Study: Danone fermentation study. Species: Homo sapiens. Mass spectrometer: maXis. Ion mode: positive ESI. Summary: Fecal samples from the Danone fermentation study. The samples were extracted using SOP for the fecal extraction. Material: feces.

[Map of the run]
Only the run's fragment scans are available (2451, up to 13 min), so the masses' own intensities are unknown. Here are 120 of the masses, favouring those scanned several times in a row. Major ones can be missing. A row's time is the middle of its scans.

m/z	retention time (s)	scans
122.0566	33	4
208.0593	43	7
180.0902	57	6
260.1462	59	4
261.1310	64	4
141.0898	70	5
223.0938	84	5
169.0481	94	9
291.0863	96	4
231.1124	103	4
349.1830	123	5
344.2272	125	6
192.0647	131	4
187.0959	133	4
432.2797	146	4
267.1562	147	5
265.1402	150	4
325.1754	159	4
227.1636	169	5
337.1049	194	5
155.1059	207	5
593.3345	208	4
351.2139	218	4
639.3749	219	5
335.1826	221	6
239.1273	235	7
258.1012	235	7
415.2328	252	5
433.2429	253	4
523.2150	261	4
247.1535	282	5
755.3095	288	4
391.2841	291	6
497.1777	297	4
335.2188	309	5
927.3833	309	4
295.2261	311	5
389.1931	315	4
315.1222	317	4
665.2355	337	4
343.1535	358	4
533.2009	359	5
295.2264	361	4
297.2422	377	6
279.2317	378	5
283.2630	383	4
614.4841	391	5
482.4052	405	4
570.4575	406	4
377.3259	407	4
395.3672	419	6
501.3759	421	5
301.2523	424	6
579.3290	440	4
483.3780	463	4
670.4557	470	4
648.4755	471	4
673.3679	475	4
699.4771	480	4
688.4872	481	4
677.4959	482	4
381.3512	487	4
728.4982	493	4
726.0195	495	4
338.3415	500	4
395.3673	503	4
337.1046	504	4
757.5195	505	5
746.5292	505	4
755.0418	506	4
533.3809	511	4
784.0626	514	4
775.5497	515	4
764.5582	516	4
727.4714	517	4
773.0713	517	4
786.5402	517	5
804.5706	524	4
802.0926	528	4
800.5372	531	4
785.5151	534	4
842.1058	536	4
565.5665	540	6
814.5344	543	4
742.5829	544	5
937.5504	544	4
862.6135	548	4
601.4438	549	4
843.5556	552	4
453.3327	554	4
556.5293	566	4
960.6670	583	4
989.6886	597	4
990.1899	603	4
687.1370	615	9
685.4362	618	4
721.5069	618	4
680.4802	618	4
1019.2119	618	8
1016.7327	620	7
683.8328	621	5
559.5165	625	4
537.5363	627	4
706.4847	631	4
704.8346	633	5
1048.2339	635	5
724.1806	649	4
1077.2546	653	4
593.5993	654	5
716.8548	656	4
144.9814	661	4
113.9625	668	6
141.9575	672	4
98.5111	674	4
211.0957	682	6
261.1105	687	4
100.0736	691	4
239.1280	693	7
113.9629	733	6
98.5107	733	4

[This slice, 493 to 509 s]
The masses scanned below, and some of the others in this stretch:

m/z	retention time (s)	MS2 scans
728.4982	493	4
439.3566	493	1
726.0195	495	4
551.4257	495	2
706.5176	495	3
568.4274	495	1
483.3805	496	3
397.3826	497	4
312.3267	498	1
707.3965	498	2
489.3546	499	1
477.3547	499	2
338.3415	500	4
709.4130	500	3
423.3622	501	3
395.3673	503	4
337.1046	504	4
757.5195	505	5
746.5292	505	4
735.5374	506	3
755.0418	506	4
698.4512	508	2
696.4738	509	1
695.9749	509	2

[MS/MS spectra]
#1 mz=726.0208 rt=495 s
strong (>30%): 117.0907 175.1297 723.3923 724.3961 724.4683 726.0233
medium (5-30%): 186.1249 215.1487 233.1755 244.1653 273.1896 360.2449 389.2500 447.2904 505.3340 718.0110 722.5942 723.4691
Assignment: By mass alone: 117.0907 C6H13O2+. No confident formula. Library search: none.

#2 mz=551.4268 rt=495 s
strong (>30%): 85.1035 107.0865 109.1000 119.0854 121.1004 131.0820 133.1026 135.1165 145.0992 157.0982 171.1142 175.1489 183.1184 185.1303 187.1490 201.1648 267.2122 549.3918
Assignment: Tentative composition C40H55O+. A better scan would help confirm this.

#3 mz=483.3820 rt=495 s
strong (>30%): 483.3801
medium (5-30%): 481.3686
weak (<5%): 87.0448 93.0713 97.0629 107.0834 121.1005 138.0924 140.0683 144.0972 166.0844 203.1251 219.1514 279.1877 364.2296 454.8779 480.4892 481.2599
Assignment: Tentative composition C32H51O3+. A better scan would help confirm this.

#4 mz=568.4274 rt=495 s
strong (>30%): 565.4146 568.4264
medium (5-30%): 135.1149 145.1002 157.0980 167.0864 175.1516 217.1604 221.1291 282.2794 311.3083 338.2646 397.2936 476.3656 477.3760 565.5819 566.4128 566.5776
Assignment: By mass alone: 145.1002 C11H13+. No confident formula. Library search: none.

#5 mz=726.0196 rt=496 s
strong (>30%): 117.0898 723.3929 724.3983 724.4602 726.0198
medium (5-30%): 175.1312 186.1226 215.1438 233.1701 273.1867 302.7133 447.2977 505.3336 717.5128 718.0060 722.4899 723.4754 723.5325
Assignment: No confident formula. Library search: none.

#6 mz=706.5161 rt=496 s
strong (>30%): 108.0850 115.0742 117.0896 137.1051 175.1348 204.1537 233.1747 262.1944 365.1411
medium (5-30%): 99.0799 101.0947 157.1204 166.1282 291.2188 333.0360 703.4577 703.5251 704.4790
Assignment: By mass alone: 99.0799 C6H11O+. No confident formula. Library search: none.

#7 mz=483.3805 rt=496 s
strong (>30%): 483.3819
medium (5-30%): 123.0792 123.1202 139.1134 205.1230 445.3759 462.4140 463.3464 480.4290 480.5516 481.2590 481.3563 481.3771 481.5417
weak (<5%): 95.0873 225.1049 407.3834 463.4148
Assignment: Tentative composition C32H51O3+. A better scan would help confirm this.

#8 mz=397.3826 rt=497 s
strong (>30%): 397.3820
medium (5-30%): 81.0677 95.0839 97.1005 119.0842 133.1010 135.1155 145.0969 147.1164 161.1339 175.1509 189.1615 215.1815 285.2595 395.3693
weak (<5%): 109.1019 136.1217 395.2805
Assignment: Ion formula C29H49+; adduct and structure open.

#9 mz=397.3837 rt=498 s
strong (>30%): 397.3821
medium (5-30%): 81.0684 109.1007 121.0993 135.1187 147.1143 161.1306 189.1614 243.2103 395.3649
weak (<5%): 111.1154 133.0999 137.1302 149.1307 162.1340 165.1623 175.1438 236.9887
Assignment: Ion formula C29H49+; adduct and structure open. A better scan would help confirm this.

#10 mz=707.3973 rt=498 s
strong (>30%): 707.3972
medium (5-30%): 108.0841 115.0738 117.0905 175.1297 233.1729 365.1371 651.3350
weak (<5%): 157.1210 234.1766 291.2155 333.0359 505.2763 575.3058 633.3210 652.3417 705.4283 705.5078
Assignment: By mass alone: 157.1210 C9H17O2+, 117.0905 C6H13O2+. No confident formula. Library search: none.

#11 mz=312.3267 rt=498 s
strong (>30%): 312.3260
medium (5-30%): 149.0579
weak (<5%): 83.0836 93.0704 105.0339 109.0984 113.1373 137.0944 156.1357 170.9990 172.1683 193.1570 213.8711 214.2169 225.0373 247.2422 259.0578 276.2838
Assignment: By mass alone: 172.1683 C10H22NO+. No confident formula. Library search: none.

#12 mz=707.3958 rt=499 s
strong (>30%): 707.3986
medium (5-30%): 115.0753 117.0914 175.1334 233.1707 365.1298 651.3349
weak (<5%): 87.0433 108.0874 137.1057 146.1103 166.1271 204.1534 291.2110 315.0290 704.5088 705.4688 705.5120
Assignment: By mass alone: 137.1057 C8H13N2+, 87.0433 C4H7O2+. No confident formula. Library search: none.

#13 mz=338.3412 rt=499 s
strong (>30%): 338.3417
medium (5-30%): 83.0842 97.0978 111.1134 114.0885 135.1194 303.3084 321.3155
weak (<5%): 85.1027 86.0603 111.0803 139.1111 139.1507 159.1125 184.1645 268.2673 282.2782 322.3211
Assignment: Precursor loses C4H8 to 282.2782. By mass alone: 139.1111 C9H15O+, 111.0803 C7H11O+, 83.0842 C6H11+. No confident formula. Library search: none.

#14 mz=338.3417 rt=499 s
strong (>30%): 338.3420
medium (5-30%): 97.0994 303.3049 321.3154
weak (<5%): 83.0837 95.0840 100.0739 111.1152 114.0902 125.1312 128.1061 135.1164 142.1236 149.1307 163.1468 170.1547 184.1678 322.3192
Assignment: By mass alone: 135.1164 C10H15+, 128.1061 C7H14NO+, 125.1312 C9H17+, 111.1152 C8H15+, 95.0840 C7H11+. No confident formula. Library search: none.

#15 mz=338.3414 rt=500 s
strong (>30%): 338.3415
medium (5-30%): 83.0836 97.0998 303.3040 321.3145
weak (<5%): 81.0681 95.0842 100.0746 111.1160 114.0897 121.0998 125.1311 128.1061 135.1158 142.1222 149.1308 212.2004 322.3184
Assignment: By mass alone: 142.1222 C8H16NO+, 135.1158 C10H15+, 128.1061 C7H14NO+, 125.1311 C9H17+, 121.0998 C9H13+, 111.1160 C8H15+, 97.0998 C7H13+, 95.0842 C7H11+. No confident formula. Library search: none.

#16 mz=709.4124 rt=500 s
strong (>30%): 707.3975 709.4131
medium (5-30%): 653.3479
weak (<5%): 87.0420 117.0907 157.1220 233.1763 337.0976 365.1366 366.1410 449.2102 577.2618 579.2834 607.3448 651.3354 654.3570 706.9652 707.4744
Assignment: Precursor loses C4H8 to 653.3479. By mass alone: 117.0907 C6H13O2+. No confident formula. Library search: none.

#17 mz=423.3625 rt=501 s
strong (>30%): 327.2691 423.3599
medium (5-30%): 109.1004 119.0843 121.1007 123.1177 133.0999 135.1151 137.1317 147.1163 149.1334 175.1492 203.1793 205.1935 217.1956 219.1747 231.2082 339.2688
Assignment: Ion C30H47O+, likely [M+H]+ of C30H46O; structure open.

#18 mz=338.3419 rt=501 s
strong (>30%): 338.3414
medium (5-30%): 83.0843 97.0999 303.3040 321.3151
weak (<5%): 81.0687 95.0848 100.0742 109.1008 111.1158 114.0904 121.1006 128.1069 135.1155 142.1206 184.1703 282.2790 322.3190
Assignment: Precursor loses H2O + NH3 to 303.3040. By mass alone: 135.1155 C10H15+, 121.1006 C9H13+, 111.1158 C8H15+, 109.1008 C8H13+, 97.0999 C7H13+, 95.0848 C7H11+, 83.0843 C6H11+, 81.0687 C6H9+. No confident formula. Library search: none.

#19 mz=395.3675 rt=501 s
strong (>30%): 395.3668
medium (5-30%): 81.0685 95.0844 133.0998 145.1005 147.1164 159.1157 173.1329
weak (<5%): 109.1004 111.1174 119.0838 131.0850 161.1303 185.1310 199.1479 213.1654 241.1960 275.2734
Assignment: Ranked ion formulas (unconfirmed): C29H47+ 0.66. Assuming C29H47+: fragment formulas: 185.1310 C14H17+, 161.1303 C12H17+, 159.1157 C12H15+, 147.1164 C11H15+, 145.1005 C11H13+, 133.0998 C10H13+, 131.0850 C10H11+, 119.0838 C9H11+, 109.1004 C8H13+, 95.0844 C7H11+, 81.0685 C6H9+. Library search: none.

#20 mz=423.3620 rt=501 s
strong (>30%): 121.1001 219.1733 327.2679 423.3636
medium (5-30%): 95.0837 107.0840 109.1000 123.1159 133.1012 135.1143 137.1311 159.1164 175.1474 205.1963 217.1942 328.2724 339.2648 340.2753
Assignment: By mass alone: 159.1164 C12H15+, 137.1311 C10H17+, 123.1159 C9H15+, 121.1001 C9H13+, 109.1000 C8H13+, 107.0840 C8H11+. No confident formula. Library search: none.

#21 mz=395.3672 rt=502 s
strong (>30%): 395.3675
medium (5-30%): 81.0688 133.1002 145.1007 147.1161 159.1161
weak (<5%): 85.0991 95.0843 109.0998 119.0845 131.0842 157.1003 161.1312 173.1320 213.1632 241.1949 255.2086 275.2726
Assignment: Ranked ion formulas (unconfirmed): C29H47+ 0.84. Assuming C29H47+: fragments: 275.2726 C20H35+, 255.2086 C19H27+, 213.1632 C16H21+, 173.1320 C13H17+, 161.1312 C12H17+, 159.1161 C12H15+, 157.1003 C12H13+, 147.1161 C11H15+, 145.1007 C11H13+, 133.1002 C10H13+, 131.0842 C10H11+, 119.0845 C9H11+, 109.0998 C8H13+, 95.0843 C7H11+, 81.0688 C6H9+. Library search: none.

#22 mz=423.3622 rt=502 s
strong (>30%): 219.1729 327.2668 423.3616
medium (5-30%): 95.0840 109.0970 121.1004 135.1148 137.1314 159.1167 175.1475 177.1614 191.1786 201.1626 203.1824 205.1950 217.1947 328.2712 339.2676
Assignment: By mass alone: 137.1314 C10H17+, 121.1004 C9H13+, 95.0840 C7H11+. No confident formula. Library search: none.

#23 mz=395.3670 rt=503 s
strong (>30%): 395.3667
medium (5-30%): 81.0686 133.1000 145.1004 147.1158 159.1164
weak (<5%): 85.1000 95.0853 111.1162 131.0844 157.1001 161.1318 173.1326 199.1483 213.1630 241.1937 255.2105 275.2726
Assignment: Tentative composition C29H47+. Class: Steroids and steroid derivatives.
Structure candidates, most likely first: Ikshusterol, CCC(CCC(C)C1CCC2C3C(O)C=C4CC(O)CCC4(C)C3CCC12C)C(C)C as [M+H-2H2O]+ (19%); Stigmast-4-ene-3,6-diol, CCC(CCC(C)C1CCC2C3CC(O)C4=CC(O)CCC4(C)C3CCC12C)C(C)C as [M+H-2H2O]+ (4%); CCC(CCC(C)C1CCC2C3C=CC4=CC=CCC4(C)C3CCC12C)C(C)C as [M+H]+ (4%); other (73%)
Peak formulas, by exact mass: 81.0686 C6H9+; 85.1000 C6H13+; 95.0853 C7H11+; 111.1162 C8H15+; 131.0844 C10H11+; 133.1000 C10H13+; 145.1004 C11H13+; 147.1158 C11H15+; 157.1001 C12H13+; 159.1164 C12H15+; 161.1318 C12H17+; 213.1630 C16H21+; 241.1937 C18H25+; 275.2726 C20H35+; 395.3667 C29H47+ precursor

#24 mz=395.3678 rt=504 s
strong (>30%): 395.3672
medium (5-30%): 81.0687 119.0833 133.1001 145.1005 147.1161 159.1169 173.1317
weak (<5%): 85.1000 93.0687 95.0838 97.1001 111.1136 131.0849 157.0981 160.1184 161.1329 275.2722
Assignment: By mass alone: 173.1317 C13H17+, 147.1161 C11H15+, 145.1005 C11H13+, 133.1001 C10H13+, 131.0849 C10H11+, 97.1001 C7H13+, 93.0687 C7H9+, 85.1000 C6H13+, 81.0687 C6H9+. No confident formula. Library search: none.

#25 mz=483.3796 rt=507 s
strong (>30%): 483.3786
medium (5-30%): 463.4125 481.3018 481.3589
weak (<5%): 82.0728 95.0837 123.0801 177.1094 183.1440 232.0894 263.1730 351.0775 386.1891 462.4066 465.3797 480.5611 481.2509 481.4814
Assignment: Ion formula C30H52NaO3+; adduct and structure open. This ion alone may not settle the call.

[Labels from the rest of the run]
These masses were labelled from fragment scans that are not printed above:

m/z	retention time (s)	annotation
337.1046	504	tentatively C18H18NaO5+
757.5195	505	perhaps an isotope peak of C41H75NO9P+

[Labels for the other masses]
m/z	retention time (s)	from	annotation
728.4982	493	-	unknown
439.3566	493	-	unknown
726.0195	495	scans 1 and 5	unknown
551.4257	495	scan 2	tentatively C40H55O+
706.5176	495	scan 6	unknown
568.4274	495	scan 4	unknown
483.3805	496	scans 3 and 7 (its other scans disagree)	tentatively C32H51O3+
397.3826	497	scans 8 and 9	probably C29H49+
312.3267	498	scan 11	unknown
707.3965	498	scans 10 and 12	unknown
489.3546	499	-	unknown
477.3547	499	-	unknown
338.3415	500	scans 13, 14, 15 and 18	unknown
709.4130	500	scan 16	unknown
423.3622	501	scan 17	probably C30H46O [M+H]+
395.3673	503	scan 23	tentatively C29H47+
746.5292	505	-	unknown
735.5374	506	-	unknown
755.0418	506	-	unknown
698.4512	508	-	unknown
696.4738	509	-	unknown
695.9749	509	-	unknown